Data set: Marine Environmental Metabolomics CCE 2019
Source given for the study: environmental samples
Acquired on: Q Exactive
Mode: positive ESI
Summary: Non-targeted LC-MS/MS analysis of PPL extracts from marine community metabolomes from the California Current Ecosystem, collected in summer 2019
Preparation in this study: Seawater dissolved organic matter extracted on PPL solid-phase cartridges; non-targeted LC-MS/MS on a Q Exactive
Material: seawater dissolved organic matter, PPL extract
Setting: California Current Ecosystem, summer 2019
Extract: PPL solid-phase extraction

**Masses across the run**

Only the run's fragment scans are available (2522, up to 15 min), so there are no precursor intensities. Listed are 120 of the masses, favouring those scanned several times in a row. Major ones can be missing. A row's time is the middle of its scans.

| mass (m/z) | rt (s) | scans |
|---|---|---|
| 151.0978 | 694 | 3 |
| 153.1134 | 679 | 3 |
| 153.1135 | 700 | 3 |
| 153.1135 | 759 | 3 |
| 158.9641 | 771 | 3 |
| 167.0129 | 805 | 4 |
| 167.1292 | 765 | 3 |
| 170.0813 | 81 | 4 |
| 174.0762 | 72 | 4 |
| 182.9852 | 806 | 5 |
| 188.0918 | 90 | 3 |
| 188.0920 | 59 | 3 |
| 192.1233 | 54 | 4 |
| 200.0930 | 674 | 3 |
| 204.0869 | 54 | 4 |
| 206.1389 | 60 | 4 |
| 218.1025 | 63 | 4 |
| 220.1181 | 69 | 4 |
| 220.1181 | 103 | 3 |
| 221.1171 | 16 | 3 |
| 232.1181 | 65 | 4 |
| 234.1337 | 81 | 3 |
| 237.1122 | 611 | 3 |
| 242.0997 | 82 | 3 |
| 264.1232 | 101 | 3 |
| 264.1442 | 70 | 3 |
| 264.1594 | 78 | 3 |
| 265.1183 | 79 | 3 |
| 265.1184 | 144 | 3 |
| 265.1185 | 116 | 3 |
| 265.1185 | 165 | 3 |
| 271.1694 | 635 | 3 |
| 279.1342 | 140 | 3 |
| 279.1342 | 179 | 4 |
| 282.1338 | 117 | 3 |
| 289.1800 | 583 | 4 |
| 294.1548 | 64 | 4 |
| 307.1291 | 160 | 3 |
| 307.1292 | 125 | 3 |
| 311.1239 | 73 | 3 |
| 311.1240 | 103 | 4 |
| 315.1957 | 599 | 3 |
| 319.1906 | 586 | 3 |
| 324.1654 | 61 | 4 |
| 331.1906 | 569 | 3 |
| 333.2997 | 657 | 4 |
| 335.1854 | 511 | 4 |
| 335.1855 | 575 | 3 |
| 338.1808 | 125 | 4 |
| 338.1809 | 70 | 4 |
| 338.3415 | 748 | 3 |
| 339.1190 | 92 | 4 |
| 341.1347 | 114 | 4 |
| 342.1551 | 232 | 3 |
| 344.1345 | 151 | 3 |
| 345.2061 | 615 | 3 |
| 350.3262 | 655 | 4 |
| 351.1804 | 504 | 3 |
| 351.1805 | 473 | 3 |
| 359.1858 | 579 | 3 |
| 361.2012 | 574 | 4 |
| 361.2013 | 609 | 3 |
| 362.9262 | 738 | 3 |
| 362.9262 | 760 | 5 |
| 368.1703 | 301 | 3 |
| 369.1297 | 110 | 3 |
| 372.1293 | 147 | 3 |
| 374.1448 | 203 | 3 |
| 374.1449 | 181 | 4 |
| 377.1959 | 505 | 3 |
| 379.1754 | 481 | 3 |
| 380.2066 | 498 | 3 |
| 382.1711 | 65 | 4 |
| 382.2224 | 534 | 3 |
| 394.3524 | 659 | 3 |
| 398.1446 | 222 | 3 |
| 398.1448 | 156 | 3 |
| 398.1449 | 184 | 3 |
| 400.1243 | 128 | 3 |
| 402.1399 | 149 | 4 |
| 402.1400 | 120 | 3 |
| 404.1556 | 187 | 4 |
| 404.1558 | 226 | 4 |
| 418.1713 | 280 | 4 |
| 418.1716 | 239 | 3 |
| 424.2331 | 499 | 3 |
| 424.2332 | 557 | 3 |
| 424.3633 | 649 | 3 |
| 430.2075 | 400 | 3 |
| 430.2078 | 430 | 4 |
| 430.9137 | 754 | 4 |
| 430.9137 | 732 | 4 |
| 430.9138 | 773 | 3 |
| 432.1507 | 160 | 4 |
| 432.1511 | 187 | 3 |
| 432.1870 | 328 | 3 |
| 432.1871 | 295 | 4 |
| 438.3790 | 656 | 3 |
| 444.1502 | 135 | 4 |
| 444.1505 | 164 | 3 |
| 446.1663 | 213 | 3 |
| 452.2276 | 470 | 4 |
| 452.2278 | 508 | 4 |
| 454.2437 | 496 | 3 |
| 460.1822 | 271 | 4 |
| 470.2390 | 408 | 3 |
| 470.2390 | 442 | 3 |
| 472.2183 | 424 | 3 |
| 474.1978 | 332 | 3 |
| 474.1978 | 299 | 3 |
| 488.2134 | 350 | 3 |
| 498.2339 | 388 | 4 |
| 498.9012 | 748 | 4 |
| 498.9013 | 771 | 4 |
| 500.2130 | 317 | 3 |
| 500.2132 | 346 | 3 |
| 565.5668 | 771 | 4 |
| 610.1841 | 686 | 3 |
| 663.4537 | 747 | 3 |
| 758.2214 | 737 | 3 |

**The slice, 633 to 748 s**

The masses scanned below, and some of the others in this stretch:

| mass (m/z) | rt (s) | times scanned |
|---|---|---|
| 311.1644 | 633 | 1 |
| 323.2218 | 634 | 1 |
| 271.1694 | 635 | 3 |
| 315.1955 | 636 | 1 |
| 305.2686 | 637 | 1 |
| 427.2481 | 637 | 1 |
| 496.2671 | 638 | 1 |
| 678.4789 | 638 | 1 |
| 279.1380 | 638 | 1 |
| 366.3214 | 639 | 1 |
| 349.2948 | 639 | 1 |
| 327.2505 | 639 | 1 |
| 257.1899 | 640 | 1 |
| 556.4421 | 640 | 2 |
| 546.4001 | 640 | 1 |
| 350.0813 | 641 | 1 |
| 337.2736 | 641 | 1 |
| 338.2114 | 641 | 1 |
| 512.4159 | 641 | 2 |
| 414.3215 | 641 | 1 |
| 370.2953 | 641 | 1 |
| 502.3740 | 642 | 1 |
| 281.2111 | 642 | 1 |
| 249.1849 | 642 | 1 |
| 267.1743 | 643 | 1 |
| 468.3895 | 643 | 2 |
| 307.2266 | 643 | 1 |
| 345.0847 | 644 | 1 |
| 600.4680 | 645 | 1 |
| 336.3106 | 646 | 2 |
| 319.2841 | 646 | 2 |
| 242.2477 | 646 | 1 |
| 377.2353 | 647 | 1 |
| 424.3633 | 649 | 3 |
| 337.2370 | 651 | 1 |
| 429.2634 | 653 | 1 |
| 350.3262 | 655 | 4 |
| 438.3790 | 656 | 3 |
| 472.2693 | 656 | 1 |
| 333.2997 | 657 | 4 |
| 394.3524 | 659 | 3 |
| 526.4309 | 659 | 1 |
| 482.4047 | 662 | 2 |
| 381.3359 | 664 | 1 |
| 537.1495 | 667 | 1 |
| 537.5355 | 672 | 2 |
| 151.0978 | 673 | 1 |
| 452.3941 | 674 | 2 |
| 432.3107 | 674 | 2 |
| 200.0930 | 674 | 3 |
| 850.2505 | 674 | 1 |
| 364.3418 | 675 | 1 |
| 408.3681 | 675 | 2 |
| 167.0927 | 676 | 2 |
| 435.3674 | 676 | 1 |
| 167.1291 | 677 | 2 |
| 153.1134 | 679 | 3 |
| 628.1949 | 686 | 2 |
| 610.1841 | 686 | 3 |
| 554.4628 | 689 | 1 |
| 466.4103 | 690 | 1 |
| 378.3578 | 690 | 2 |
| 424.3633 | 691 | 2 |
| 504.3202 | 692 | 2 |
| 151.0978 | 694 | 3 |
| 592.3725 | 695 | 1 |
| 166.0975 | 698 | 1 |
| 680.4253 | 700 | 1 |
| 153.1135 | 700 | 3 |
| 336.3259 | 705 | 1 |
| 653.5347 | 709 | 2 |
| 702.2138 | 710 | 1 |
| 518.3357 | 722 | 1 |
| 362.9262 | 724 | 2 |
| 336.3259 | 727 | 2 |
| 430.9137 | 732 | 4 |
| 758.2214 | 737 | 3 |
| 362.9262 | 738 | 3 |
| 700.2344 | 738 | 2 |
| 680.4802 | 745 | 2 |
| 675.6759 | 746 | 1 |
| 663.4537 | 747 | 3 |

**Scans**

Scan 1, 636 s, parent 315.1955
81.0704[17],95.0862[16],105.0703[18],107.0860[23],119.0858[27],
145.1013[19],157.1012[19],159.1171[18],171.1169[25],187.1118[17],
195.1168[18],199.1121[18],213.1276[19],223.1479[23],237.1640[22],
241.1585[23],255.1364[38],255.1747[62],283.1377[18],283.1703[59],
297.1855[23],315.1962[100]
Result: Composition C20H27O3+; not identified further. Estimated probability 1.00.
Annotated peaks: 315.1962 = precursor; 297.1855 = C20H25O2+; 283.1703 = C19H23O2+; 255.1747 = C18H23O+; 237.1640 = C18H21+; 213.1276 = C15H17O+; 199.1121 = C14H15O+; 195.1168 = C15H15+; 187.1118 = C13H15O+; 171.1169 = C13H15+; 159.1171 = C12H15+; 157.1012 = C12H13+; 145.1013 = C11H13+; 119.0858 = C9H11+; 107.0860 = C8H11+; 105.0703 = C8H9+; 95.0862 = C7H11+; 81.0704 = C6H9+

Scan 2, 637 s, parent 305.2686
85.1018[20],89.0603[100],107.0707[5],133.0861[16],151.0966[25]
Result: [M+H]+ of C17H36O4; probably 2-[2-(2-undecoxyethoxy)ethoxy]ethanol, CCCCCCCCCCCOCCOCCOCCO or a near isomer. Estimated probability 0.71. Likely class: Organooxygen compounds.
Annotated peaks: 151.0966 = C6H15O4+; 107.0707 = C4H11O3+; 85.1018 = C6H13+

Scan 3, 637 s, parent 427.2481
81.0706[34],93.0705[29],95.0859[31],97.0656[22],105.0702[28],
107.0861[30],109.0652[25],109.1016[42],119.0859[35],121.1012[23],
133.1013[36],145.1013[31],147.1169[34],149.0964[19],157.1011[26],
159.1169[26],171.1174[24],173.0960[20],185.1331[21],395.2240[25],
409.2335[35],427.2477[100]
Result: Composition C26H35O5+; not identified further. Estimated probability 1.00.
Annotated peaks: 427.2477 = precursor; 395.2240 = C25H31O4+; 185.1331 = C14H17+; 171.1174 = C13H15+; 159.1169 = C12H15+; 157.1011 = C12H13+; 149.0964 = C10H13O+; 147.1169 = C11H15+; 145.1013 = C11H13+; 133.1013 = C10H13+; 121.1012 = C9H13+; 119.0859 = C9H11+; 109.1016 = C8H13+; 109.0652 = C7H9O+; 107.0861 = C8H11+; 105.0702 = C8H9+; 97.0656 = C6H9O+; 95.0859 = C7H11+; 93.0705 = C7H9+; 81.0706 = C6H9+

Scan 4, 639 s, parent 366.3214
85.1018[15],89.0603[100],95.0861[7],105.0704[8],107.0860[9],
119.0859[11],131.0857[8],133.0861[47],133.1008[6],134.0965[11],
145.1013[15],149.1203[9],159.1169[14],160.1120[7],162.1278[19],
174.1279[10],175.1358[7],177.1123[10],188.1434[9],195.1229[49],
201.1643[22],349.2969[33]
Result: Tentatively 2-[2-[2-(2-undecoxyethoxy)ethoxy]ethoxy]ethanol, CCCCCCCCCCCOCCOCCOCCOCCO or a related isomer (C19H40O5, [M+NH4]+). Estimated probability 0.51. Likely class: Organooxygen compounds.
Annotated peaks: 349.2969 = C19H41O5+; 201.1643 = C15H21+; 195.1229 = C8H19O5+; 162.1278 = C11H16N+; 159.1169 = C12H15+; 145.1013 = C11H13+; 133.1008 = C10H13+; 131.0857 = C10H11+; 119.0859 = C9H11+; 107.0860 = C8H11+; 105.0704 = C8H9+; 95.0861 = C7H11+; 85.1018 = C6H13+
Structure candidates for C19H40O5 [M+NH4]+, most likely first: 27% 2-[2-[2-(2-undecoxyethoxy)ethoxy]ethoxy]ethanol, CCCCCCCCCCCOCCOCCOCCOCCO; 73% something else

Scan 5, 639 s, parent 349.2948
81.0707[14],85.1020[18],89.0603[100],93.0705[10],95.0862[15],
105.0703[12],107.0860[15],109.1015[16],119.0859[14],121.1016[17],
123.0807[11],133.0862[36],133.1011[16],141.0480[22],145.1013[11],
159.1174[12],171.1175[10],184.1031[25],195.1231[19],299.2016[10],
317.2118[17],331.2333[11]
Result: Comes out with scan 4, and the two masses fit one molecule, C19H40O5, as [M+NH4]+ there and [M+H]+ here. So this ion is probably C19H41O5+.
Annotated peaks: 195.1231 = C8H19O5+; 159.1174 = C12H15+; 145.1013 = C11H13+; 133.1011 = C10H13+; 123.0807 = C8H11O+; 121.1016 = C9H13+; 119.0859 = C9H11+; 109.1015 = C8H13+; 107.0860 = C8H11+; 105.0703 = C8H9+; 95.0862 = C7H11+; 93.0705 = C7H9+; 85.1020 = C6H13+; 81.0707 = C6H9+
Structure candidates for C19H40O5 [M+H]+, most likely first: 24% 2-[2-[2-(2-undecoxyethoxy)ethoxy]ethoxy]ethanol, CCCCCCCCCCCOCCOCCOCCOCCO; 76% something else

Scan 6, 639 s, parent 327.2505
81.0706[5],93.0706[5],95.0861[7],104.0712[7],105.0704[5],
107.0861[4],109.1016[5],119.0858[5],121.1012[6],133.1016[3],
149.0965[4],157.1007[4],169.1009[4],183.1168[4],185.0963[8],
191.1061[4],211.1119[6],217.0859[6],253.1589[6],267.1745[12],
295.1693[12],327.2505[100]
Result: Comes out with scan 2, and the two masses fit one molecule, C17H36O4, as [M+H]+ there and [M+Na]+ here. The ion is then C17H36NaO4+.

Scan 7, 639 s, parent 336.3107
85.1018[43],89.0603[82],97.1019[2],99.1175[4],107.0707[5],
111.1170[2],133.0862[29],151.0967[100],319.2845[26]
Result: [M+NH4]+ of C18H38O4; probably Triethylene Glycol Monododecyl Ether, CCCCCCCCCCCCOCCOCCOCCO or a near isomer. Estimated probability 0.72. Likely class: Organooxygen compounds.
Annotated peaks: 319.2845 = C18H39O4+; 151.0967 = C6H15O4+; 107.0707 = C4H11O3+; 85.1018 = C6H13+

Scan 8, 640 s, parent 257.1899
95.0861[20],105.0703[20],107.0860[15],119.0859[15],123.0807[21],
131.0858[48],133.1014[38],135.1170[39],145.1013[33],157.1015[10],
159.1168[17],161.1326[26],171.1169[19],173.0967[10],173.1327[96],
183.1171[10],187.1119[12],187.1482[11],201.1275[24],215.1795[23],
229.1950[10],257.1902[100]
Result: Composition C18H25O+; not identified further. Estimated probability 1.00.
Annotated peaks: 257.1902 = precursor; 215.1795 = C16H23+; 201.1275 = C14H17O+; 187.1482 = C14H19+; 187.1119 = C13H15O+; 183.1171 = C14H15+; 173.1327 = C13H17+; 171.1169 = C13H15+; 161.1326 = C12H17+; 159.1168 = C12H15+; 157.1015 = C12H13+; 145.1013 = C11H13+; 135.1170 = C10H15+; 133.1014 = C10H13+; 131.0858 = C10H11+; 123.0807 = C8H11O+; 119.0859 = C9H11+; 107.0860 = C8H11+; 105.0703 = C8H9+; 95.0861 = C7H11+

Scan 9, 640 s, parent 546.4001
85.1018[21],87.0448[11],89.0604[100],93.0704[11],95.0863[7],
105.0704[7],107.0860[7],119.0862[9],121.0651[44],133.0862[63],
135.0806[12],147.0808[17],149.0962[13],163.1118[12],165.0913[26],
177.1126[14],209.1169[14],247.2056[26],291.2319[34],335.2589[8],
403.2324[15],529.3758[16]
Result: Tentatively CCCCCCCCCc1ccc(OCCOCCOCCOCCOCCOCCOCCO)cc1 or a related isomer (C29H52O8, [M+NH4]+). Estimated probability 0.52. Likely class: Benzene and substituted derivatives.
Annotated peaks: 529.3758 = C29H53O8+; 165.0913 = C10H13O2+; 163.1118 = C11H15O+; 149.0962 = C10H13O+; 147.0808 = C10H11O+; 135.0806 = C9H11O+; 121.0651 = C8H9O+; 119.0862 = C9H11+; 107.0860 = C8H11+; 105.0704 = C8H9+; 95.0863 = C7H11+; 93.0704 = C7H9+; 87.0448 = C4H7O2+; 85.1018 = C6H13+
Structure candidates for C29H52O8 [M+NH4]+, most likely first: 21% CCCCCCCCCc1ccc(OCCOCCOCCOCCOCCOCCOCCO)cc1; 18% CCCCCCC(C)(C)c1ccc(OCCOCCOCCOCCOCCOCCOCCO)cc1; 61% something else

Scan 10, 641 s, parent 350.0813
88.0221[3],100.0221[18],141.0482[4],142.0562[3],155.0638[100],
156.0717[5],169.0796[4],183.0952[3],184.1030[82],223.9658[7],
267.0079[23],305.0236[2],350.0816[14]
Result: Tentative formulas, best first: C15H16N3O5S+ 0.38.

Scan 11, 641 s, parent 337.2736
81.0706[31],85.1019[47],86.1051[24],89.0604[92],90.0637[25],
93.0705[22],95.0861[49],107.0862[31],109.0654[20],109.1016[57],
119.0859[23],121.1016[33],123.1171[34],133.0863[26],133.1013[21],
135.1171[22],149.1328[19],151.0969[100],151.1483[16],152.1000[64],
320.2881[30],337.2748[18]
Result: Composition C21H37O3+; not identified further. Estimated probability 0.99.
Annotated peaks: 337.2748 = precursor; 151.1483 = C11H19+; 149.1328 = C11H17+; 135.1171 = C10H15+; 133.1013 = C10H13+; 123.1171 = C9H15+; 121.1016 = C9H13+; 119.0859 = C9H11+; 109.1016 = C8H13+; 109.0654 = C7H9O+; 107.0862 = C8H11+; 95.0861 = C7H11+; 93.0705 = C7H9+; 85.1019 = C6H13+; 81.0706 = C6H9+

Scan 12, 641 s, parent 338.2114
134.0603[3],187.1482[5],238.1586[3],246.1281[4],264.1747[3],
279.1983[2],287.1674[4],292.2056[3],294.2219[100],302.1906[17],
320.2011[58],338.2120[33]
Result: Composition C22H28NO2+; not identified further. Estimated probability 1.00.
Annotated peaks: 338.2120 = precursor; 320.2011 = C22H26NO+; 302.1906 = C22H24N+; 294.2219 = C21H28N+; 187.1482 = C14H19+

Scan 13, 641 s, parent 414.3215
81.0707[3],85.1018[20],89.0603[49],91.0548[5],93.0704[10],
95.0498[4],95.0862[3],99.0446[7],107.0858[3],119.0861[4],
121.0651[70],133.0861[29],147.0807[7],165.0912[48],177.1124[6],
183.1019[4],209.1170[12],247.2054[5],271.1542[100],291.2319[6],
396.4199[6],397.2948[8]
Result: Ion C23H44NO5+, likely [M+NH4]+ of C23H40O5; structure open. Estimated probability 0.99.
Annotated peaks: 271.1542 = C14H23O5+; 183.1019 = C10H15O3+; 165.0912 = C10H13O2+; 147.0807 = C10H11O+; 121.0651 = C8H9O+; 99.0446 = C5H7O2+; 95.0498 = C6H7O+; 93.0704 = C7H9+; 91.0548 = C7H7+; 85.1018 = C6H13+

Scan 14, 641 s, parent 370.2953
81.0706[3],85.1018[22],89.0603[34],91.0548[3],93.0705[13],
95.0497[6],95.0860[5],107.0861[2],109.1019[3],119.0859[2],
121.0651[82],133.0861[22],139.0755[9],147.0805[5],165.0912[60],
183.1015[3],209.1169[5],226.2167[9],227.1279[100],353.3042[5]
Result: Ion C21H40NO4+, likely [M+NH4]+ of C21H36O4; structure open. Estimated probability 0.98. Likely class: Phenol ethers.
Annotated peaks: 227.1279 = C12H19O4+; 226.2167 = C14H28NO+; 165.0912 = C10H13O2+; 147.0805 = C10H11O+; 139.0755 = C8H11O2+; 121.0651 = C8H9O+; 95.0860 = C7H11+; 95.0497 = C6H7O+; 93.0705 = C7H9+; 85.1018 = C6H13+
Structure candidates for C21H36O4 [M+NH4]+, most likely first: 29% CCCCCCC(C)(C)c1ccc(OCCOCCOCCO)cc1; 71% something else

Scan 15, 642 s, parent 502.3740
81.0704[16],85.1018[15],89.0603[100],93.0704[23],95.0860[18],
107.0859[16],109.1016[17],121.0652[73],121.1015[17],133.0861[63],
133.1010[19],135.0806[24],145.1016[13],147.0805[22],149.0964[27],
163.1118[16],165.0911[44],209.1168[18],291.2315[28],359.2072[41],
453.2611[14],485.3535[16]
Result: Tentatively CCCCCCCCCc1ccc(OCCOCCOCCOCCOCCOCCO)cc1 or a related isomer (C27H48O7, [M+NH4]+). Estimated probability 0.51.
Annotated peaks: 359.2072 = C18H31O7+; 165.0911 = C10H13O2+; 163.1118 = C11H15O+; 149.0964 = C10H13O+; 147.0805 = C10H11O+; 145.1016 = C11H13+; 135.0806 = C9H11O+; 133.1010 = C10H13+; 121.1015 = C9H13+; 121.0652 = C8H9O+; 109.1016 = C8H13+; 107.0859 = C8H11+; 95.0860 = C7H11+; 93.0704 = C7H9+; 85.1018 = C6H13+; 81.0704 = C6H9+

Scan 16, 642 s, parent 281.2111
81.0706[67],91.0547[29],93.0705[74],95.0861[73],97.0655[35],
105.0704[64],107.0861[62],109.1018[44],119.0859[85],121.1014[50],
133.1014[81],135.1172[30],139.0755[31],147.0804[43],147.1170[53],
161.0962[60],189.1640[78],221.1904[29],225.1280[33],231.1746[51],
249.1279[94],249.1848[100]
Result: Composition C17H29O3+; not identified further. Estimated probability 0.99.
Annotated peaks: 231.1746 = C16H23O+; 221.1904 = C15H25O+; 189.1640 = C14H21+; 147.1170 = C11H15+; 147.0804 = C10H11O+; 139.0755 = C8H11O2+; 135.1172 = C10H15+; 133.1014 = C10H13+; 121.1014 = C9H13+; 119.0859 = C9H11+; 109.1018 = C8H13+; 107.0861 = C8H11+; 105.0704 = C8H9+; 97.0655 = C6H9O+; 95.0861 = C7H11+; 93.0705 = C7H9+; 91.0547 = C7H7+; 81.0706 = C6H9+

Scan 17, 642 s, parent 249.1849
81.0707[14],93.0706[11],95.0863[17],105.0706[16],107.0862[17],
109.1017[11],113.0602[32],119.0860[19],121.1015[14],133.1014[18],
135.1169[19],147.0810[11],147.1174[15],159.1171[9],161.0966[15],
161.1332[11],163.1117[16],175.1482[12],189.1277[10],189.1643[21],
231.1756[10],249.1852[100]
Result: Composition C16H25O2+; not identified further. Estimated probability 1.00.
Annotated peaks: 249.1852 = precursor; 231.1756 = C16H23O+; 189.1643 = C14H21+; 189.1277 = C13H17O+; 175.1482 = C13H19+; 163.1117 = C11H15O+; 161.1332 = C12H17+; 161.0966 = C11H13O+; 159.1171 = C12H15+; 147.1174 = C11H15+; 147.0810 = C10H11O+; 135.1169 = C10H15+; 133.1014 = C10H13+; 121.1015 = C9H13+; 119.0860 = C9H11+; 113.0602 = C6H9O2+; 109.1017 = C8H13+; 107.0862 = C8H11+; 105.0706 = C8H9+; 95.0863 = C7H11+; 93.0706 = C7H9+; 81.0707 = C6H9+

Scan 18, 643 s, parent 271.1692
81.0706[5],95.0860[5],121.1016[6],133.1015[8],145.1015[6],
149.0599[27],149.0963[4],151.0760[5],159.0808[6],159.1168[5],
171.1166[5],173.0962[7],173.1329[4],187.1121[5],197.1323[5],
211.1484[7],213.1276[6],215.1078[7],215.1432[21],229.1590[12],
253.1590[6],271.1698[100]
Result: Composition C18H23O2+; not identified further. Estimated probability 1.00.
Annotated peaks: 271.1698 = precursor; 253.1590 = C18H21O+; 229.1590 = C16H21O+; 215.1432 = C15H19O+; 215.1078 = C14H15O2+; 213.1276 = C15H17O+; 211.1484 = C16H19+; 197.1323 = C15H17+; 187.1121 = C13H15O+; 173.1329 = C13H17+; 171.1166 = C13H15+; 159.1168 = C12H15+; 159.0808 = C11H11O+; 151.0760 = C9H11O2+; 149.0963 = C10H13O+; 149.0599 = C9H9O2+; 145.1015 = C11H13+; 133.1015 = C10H13+; 121.1016 = C9H13+; 95.0860 = C7H11+; 81.0706 = C6H9+

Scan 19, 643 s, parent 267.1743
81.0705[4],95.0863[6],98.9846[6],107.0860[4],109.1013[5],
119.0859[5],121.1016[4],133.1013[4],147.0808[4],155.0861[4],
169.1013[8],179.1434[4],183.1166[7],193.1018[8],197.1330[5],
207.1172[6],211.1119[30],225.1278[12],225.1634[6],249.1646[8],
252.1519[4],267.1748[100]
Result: Composition C19H23O+; not identified further. Estimated probability 1.00.
Annotated peaks: 267.1748 = precursor; 252.1519 = C18H20O+•; 249.1646 = C19H21+; 225.1278 = C16H17O+; 211.1119 = C15H15O+; 207.1172 = C16H15+; 197.1330 = C15H17+; 193.1018 = C15H13+; 179.1434 = C12H19O+; 169.1013 = C13H13+; 155.0861 = C12H11+; 147.0808 = C10H11O+; 133.1013 = C10H13+; 121.1016 = C9H13+; 119.0859 = C9H11+; 109.1013 = C8H13+; 107.0860 = C8H11+; 95.0863 = C7H11+; 81.0705 = C6H9+

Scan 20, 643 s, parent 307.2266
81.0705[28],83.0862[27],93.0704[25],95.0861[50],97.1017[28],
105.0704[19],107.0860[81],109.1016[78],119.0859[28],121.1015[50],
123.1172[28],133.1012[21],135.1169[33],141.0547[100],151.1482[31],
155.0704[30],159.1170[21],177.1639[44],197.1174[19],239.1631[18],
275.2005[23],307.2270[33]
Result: Composition C19H31O3+; not identified further. Estimated probability 1.00.
Annotated peaks: 307.2270 = precursor; 197.1174 = C11H17O3+; 177.1639 = C13H21+; 159.1170 = C12H15+; 155.0704 = C8H11O3+; 151.1482 = C11H19+; 141.0547 = C7H9O3+; 135.1169 = C10H15+; 133.1012 = C10H13+; 123.1172 = C9H15+; 121.1015 = C9H13+; 119.0859 = C9H11+; 109.1016 = C8H13+; 107.0860 = C8H11+; 105.0704 = C8H9+; 97.1017 = C7H13+; 95.0861 = C7H11+; 93.0704 = C7H9+; 83.0862 = C6H11+; 81.0705 = C6H9+

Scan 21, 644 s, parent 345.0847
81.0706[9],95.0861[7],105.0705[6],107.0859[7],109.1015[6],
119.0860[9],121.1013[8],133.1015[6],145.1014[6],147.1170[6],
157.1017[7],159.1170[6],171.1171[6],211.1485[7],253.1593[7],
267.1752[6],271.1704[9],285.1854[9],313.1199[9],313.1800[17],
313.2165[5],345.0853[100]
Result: By mass alone: 133.1015 C10H13+, 121.1013 C9H13+, 119.0860 C9H11+, 109.1015 C8H13+, 107.0859 C8H11+, 105.0705 C8H9+, 95.0861 C7H11+, 81.0706 C6H9+.

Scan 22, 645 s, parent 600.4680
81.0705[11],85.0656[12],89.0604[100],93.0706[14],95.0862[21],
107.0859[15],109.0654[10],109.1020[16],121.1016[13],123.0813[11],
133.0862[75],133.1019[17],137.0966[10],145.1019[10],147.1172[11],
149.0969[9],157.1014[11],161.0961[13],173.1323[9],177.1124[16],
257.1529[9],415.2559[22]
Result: Tentatively Polidocanol, CCCCCCCCCCCCOCCOCCOCCOCCOCCOCCOCCOCCOCCO or a related isomer (C30H62O10, [M+NH4]+). Estimated probability 0.61.
Annotated peaks: 415.2559 = C18H39O10+; 177.1124 = C8H17O4+; 173.1323 = C13H17+; 161.0961 = C11H13O+; 157.1014 = C12H13+; 149.0969 = C10H13O+; 147.1172 = C11H15+; 145.1019 = C11H13+; 137.0966 = C9H13O+; 133.1019 = C10H13+; 133.0862 = C6H13O3+; 123.0813 = C8H11O+; 121.1016 = C9H13+; 109.1020 = C8H13+; 109.0654 = C7H9O+; 107.0859 = C8H11+; 95.0862 = C7H11+; 93.0706 = C7H9+; 89.0604 = C4H9O2+; 85.0656 = C5H9O+; 81.0705 = C6H9+

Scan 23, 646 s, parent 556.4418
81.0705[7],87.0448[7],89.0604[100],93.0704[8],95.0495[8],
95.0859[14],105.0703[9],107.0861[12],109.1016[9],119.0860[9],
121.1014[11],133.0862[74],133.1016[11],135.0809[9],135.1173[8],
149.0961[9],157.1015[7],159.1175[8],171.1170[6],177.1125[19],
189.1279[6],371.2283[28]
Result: Ion C28H62NO9+, likely [M+NH4]+ of C28H58O9; structure open. A better scan would help confirm this. Estimated probability 0.83.
Annotated peaks: 371.2283 = C16H35O9+; 189.1279 = C13H17O+; 177.1125 = C8H17O4+; 171.1170 = C13H15+; 159.1175 = C12H15+; 157.1015 = C12H13+; 149.0961 = C10H13O+; 135.1173 = C10H15+; 135.0809 = C9H11O+; 133.1016 = C10H13+; 133.0862 = C6H13O3+; 121.1014 = C9H13+; 119.0860 = C9H11+; 109.1016 = C8H13+; 107.0861 = C8H11+; 105.0703 = C8H9+; 95.0859 = C7H11+; 95.0495 = C6H7O+; 93.0704 = C7H9+; 89.0604 = C4H9O2+; 87.0448 = C4H7O2+; 81.0705 = C6H9+
Structure candidates for C28H58O9 [M+NH4]+, most likely first: 39% Octaethylene glycol monododecyl ether, CCCCCCCCCCCCOCCOCCOCCOCCOCCOCCOCCOCCO; 61% something else

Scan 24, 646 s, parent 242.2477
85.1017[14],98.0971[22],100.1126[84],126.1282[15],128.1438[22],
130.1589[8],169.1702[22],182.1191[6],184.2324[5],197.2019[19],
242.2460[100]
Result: Tentative formulas, best first: C15H32NO+ 0.63. If right, neutral C15H31NO, [M+H]+. Assuming C15H32NO+: assigned product ions: 130.1589 C8H20N+, 128.1438 C8H18N+, 126.1282 C8H16N+, 100.1126 C6H14N+, 98.0971 C6H12N+, 85.1017 C6H13+.

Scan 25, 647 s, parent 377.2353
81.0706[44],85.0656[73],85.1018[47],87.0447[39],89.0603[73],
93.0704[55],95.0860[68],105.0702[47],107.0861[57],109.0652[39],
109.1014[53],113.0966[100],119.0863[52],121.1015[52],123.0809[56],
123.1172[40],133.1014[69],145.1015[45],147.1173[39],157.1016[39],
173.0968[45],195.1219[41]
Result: Ion C19H37O5S+, likely [M+H]+ of C19H36O5S; structure open. Estimated probability 0.86. Likely class: Carboxylic acids and derivatives. A better scan would help confirm this.
Annotated peaks: 195.1219 = C12H19S+; 157.1016 = C12H13+; 147.1173 = C11H15+; 145.1015 = C11H13+; 133.1014 = C10H13+; 123.1172 = C9H15+; 123.0809 = C8H11O+; 121.1015 = C9H13+; 119.0863 = C9H11+; 113.0966 = C7H13O+; 109.1014 = C8H13+; 109.0652 = C7H9O+; 107.0861 = C8H11+; 105.0702 = C8H9+; 95.0860 = C7H11+; 93.0704 = C7H9+; 87.0447 = C4H7O2+; 85.1018 = C6H13+; 85.0656 = C5H9O+; 81.0706 = C6H9+

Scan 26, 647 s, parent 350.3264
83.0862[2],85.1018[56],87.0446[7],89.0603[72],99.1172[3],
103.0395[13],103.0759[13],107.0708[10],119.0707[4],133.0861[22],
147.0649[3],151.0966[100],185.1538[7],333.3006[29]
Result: Tentatively 2-[2-(2-tridecoxyethoxy)ethoxy]ethanol, CCCCCCCCCCCCCOCCOCCOCCO or a related isomer (C19H40O4, [M+NH4]+). Estimated probability 0.56.
Annotated peaks: 333.3006 = C19H41O4+; 185.1538 = C11H21O2+; 151.0966 = C6H15O4+; 119.0707 = C5H11O3+; 107.0708 = C4H11O3+; 103.0759 = C5H11O2+; 103.0395 = C4H7O3+; 87.0446 = C4H7O2+; 85.1018 = C6H13+

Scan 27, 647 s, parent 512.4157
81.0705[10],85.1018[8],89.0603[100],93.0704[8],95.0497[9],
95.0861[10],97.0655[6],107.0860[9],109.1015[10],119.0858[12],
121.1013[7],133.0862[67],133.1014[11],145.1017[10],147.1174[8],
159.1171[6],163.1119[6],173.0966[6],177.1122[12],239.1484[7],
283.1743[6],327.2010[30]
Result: Best ion formula, uncertain: C26H58NO8+. Estimated probability 0.57.
Annotated peaks: 177.1122 = C8H17O4+; 163.1119 = C11H15O+; 159.1171 = C12H15+; 147.1174 = C11H15+; 145.1017 = C11H13+; 133.1014 = C10H13+; 133.0862 = C6H13O3+; 121.1013 = C9H13+; 119.0858 = C9H11+; 109.1015 = C8H13+; 107.0860 = C8H11+; 97.0655 = C6H9O+; 95.0861 = C7H11+; 95.0497 = C6H7O+; 93.0704 = C7H9+; 89.0603 = C4H9O2+; 85.1018 = C6H13+; 81.0705 = C6H9+
Structure candidates for C26H54O8 [M+NH4]+, most likely first: 20% Dodecylheptaglycol, CCCCCCCCCCCCOCCOCCOCCOCCOCCOCCOCCO; 80% something else

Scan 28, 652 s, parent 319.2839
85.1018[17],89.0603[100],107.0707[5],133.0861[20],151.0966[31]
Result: This mass peaks at the same time as that of scan 7, and together they fit one molecule, C18H38O4, as [M+NH4]+ there and [M+H]+ here. C18H38O4, seen as [M+H]+. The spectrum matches Triethylene Glycol Monododecyl Ether, CCCCCCCCCCCCOCCOCCOCCO (MSI level 2). Branching and double-bond position are not determined by this spectrum.
Annotated peaks: 151.0966 = C6H15O4+; 107.0707 = C4H11O3+; 85.1018 = C6H13+

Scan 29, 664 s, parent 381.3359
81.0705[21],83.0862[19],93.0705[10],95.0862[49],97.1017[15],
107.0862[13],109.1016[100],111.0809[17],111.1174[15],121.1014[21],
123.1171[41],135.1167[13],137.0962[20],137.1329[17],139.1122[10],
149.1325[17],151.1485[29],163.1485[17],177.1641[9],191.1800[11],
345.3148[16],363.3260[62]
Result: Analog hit: FA 22:1 | [M+H]+ | delta +42.0106 | +C2H2O. (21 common, 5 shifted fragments) Likely C24H44O3, observed as [M+H]+. The formula is firmer than the structure.
Annotated peaks: 363.3260 = C24H43O2+; 191.1800 = C14H23+; 177.1641 = C13H21+; 163.1485 = C12H19+; 151.1485 = C11H19+; 149.1325 = C11H17+; 139.1122 = C9H15O+; 137.1329 = C10H17+; 137.0962 = C9H13O+; 135.1167 = C10H15+; 123.1171 = C9H15+; 121.1014 = C9H13+; 111.1174 = C8H15+; 111.0809 = C7H11O+; 109.1016 = C8H13+; 107.0862 = C8H11+; 97.1017 = C7H13+; 95.0862 = C7H11+; 93.0705 = C7H9+; 83.0862 = C6H11+; 81.0705 = C6H9+

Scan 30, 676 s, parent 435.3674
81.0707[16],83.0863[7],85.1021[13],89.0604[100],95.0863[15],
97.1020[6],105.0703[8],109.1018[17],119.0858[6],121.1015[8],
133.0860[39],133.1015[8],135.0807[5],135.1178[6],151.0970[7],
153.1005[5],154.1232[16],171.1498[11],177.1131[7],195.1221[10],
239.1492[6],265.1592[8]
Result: Tentatively CCCCCCCCCCCCCCOCCOCCOCCOCCOCCO or a related isomer (C24H50O6, [M+H]+). Estimated probability 0.50. Likely class: Organooxygen compounds.
Annotated peaks: 239.1492 = C10H23O6+; 151.0970 = C6H15O4+; 135.1178 = C10H15+; 135.0807 = C9H11O+; 133.1015 = C10H13+; 121.1015 = C9H13+; 119.0858 = C9H11+; 109.1018 = C8H13+; 105.0703 = C8H9+; 97.1020 = C7H13+; 95.0863 = C7H11+; 85.1021 = C6H13+; 83.0863 = C6H11+; 81.0707 = C6H9+

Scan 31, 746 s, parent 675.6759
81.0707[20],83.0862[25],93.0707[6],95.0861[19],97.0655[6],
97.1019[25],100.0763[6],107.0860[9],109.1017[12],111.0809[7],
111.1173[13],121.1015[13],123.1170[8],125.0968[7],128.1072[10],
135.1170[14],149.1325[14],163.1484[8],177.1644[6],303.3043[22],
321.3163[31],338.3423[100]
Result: Composition C44H87N2O2+; not identified further. Estimated probability 0.99. Likely class: Fatty Acyls.
Annotated peaks: 338.3423 = C22H44NO+; 321.3163 = C22H41O+; 177.1644 = C13H21+; 163.1484 = C12H19+; 149.1325 = C11H17+; 135.1170 = C10H15+; 128.1072 = C7H14NO+; 125.0968 = C8H13O+; 123.1170 = C9H15+; 121.1015 = C9H13+; 111.1173 = C8H15+; 111.0809 = C7H11O+; 109.1017 = C8H13+; 107.0860 = C8H11+; 100.0763 = C5H10NO+; 97.1019 = C7H13+; 97.0655 = C6H9O+; 95.0861 = C7H11+; 93.0707 = C7H9+; 83.0862 = C6H11+; 81.0707 = C6H9+

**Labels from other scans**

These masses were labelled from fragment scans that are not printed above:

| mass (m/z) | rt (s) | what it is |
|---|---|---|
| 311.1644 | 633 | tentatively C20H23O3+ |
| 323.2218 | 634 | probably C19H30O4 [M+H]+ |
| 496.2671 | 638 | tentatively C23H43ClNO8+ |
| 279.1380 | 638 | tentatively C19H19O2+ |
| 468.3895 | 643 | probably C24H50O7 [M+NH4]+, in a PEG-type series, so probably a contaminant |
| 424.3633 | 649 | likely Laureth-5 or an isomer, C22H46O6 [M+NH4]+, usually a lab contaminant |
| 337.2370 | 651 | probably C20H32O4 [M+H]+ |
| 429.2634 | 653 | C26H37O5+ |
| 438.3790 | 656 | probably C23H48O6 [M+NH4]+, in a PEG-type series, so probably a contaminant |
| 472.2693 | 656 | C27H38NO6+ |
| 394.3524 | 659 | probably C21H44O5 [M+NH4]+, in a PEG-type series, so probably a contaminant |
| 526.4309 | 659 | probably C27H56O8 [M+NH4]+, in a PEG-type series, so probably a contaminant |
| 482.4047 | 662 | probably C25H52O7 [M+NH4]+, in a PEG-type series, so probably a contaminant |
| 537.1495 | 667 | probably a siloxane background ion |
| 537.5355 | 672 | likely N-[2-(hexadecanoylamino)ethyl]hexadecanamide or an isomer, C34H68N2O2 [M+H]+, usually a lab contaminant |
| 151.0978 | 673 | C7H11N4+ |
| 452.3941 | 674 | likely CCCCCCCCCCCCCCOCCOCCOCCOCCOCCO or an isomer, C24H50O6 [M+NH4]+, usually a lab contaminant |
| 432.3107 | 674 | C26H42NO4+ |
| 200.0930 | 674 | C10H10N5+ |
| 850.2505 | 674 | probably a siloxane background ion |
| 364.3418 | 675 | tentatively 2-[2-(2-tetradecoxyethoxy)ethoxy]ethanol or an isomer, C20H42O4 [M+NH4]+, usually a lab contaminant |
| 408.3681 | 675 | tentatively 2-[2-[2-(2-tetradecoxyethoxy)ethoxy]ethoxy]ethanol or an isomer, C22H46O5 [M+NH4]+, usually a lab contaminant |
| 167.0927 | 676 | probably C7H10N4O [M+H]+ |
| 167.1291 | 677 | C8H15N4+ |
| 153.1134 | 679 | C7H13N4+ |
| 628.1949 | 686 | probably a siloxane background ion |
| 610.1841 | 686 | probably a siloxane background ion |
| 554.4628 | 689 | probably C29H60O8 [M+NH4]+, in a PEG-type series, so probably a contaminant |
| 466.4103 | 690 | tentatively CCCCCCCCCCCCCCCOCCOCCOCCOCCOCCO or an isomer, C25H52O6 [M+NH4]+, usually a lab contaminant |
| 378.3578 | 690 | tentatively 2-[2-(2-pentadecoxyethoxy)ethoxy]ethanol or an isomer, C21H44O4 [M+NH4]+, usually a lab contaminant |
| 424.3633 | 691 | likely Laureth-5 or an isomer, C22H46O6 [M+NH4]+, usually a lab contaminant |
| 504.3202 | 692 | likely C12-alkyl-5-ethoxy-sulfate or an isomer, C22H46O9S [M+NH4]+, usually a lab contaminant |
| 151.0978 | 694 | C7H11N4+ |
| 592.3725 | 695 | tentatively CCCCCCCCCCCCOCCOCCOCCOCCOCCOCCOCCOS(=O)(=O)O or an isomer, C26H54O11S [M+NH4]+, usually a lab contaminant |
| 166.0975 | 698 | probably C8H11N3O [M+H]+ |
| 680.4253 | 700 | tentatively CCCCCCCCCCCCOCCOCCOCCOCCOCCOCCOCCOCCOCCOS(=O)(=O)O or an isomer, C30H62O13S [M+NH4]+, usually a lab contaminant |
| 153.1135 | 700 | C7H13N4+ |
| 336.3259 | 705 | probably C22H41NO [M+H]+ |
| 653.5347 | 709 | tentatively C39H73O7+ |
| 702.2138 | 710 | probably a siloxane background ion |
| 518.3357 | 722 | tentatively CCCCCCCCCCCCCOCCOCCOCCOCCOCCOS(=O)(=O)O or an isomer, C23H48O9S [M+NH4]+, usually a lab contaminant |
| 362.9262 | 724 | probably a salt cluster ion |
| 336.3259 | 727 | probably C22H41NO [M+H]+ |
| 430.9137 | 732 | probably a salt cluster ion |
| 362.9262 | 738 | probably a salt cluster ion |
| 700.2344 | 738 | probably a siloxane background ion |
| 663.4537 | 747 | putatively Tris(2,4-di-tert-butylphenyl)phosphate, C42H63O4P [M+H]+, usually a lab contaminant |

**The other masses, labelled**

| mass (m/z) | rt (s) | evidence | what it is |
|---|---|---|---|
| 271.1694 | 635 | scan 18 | C18H23O2+ |
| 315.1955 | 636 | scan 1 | C20H27O3+ |
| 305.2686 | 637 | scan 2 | likely 2-[2-(2-undecoxyethoxy)ethoxy]ethanol or an isomer, C17H36O4 [M+H]+, usually a lab contaminant |
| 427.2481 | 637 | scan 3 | C26H35O5+ |
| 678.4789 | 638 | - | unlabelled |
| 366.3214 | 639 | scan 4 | tentatively 2-[2-[2-(2-undecoxyethoxy)ethoxy]ethoxy]ethanol or an isomer, C19H40O5 [M+NH4]+, usually a lab contaminant |
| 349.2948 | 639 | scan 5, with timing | probably [M+H]+ of the molecule that gives 366.3214 (C19H40O5), usually a lab contaminant |
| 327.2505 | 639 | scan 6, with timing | probably [M+Na]+ of the molecule that gives 305.2686 (likely 2-[2-(2-undecoxyethoxy)ethoxy]ethanol or an isomer), usually a lab contaminant |
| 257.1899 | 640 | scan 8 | C18H25O+ |
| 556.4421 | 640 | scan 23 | probably C28H58O9 [M+NH4]+, in a PEG-type series, so probably a contaminant |
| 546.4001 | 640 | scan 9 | tentatively CCCCCCCCCc1ccc(OCCOCCOCCOCCOCCOCCOCCO)cc1 or an isomer, C29H52O8 [M+NH4]+, usually a lab contaminant |
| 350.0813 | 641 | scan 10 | unlabelled |
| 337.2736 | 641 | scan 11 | C21H37O3+ |
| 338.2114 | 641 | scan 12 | C22H28NO2+ |
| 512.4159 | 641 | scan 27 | tentatively C26H58NO8+, in a PEG-type series, so probably a contaminant |
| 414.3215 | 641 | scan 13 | probably C23H40O5 [M+NH4]+ |
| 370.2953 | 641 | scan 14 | probably C21H36O4 [M+NH4]+ |
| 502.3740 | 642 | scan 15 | tentatively CCCCCCCCCc1ccc(OCCOCCOCCOCCOCCOCCO)cc1 or an isomer, C27H48O7 [M+NH4]+, usually a lab contaminant |
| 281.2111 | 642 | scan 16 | C17H29O3+ |
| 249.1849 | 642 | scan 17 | C16H25O2+ |
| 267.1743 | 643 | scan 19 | C19H23O+ |
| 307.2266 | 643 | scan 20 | C19H31O3+ |
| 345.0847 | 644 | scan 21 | unlabelled |
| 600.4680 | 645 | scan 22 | tentatively Polidocanol or an isomer, C30H62O10 [M+NH4]+, usually a lab contaminant |
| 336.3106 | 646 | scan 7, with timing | probably [M+NH4]+ of the molecule that gives 319.2841 (putatively Triethylene Glycol Monododecyl Ether or an isomer), usually a lab contaminant |
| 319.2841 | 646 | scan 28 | putatively Triethylene Glycol Monododecyl Ether or an isomer, C18H38O4 [M+H]+, usually a lab contaminant |
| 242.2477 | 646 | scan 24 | unlabelled |
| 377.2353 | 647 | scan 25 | probably C19H36O5S [M+H]+ |
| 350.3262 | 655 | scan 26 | tentatively 2-[2-(2-tridecoxyethoxy)ethoxy]ethanol or an isomer, C19H40O4 [M+NH4]+, usually a lab contaminant |
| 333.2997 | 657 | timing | probably [M+H]+ of the molecule that gives 350.3262 (tentatively 2-[2-(2-tridecoxyethoxy)ethoxy]ethanol or an isomer), usually a lab contaminant |
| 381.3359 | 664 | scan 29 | probably C24H44O3 [M+H]+ |
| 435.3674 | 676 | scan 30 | tentatively CCCCCCCCCCCCCCOCCOCCOCCOCCOCCO or an isomer, C24H50O6 [M+H]+, usually a lab contaminant |
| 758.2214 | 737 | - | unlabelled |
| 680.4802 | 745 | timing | probably [M+NH4]+ of the molecule that gives 663.4537 (putatively Tris(2,4-di-tert-butylphenyl)phosphate), usually a lab contaminant |
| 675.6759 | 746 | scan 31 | C44H87N2O2+ |

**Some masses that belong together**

- At 637 s, 2 masses probably come from one molecule, likely 2-[2-(2-undecoxyethoxy)ethoxy]ethanol or an isomer (C17H36O4), usually a lab contaminant: 305.2686 [M+H]+ and 327.2505 [M+Na]+.
- At 639 s, 2 masses probably come from one molecule, tentatively 2-[2-[2-(2-undecoxyethoxy)ethoxy]ethoxy]ethanol or an isomer (C19H40O5), usually a lab contaminant: 366.3214 [M+NH4]+ and 349.2948 [M+H]+.
- At 646 s, 2 masses probably come from one molecule, putatively Triethylene Glycol Monododecyl Ether or an isomer (C18H38O4), usually a lab contaminant: 319.2841 [M+H]+ and 336.3106 [M+NH4]+.
- At 655 s, 2 masses probably come from one molecule, tentatively 2-[2-(2-tridecoxyethoxy)ethoxy]ethanol or an isomer (C19H40O4), usually a lab contaminant: 350.3262 [M+NH4]+ and 333.2997 [M+H]+.
- At 747 s, 2 masses probably come from one molecule, putatively Tris(2,4-di-tert-butylphenyl)phosphate (C42H63O4P), usually a lab contaminant: 663.4537 [M+H]+ and 680.4802 [M+NH4]+.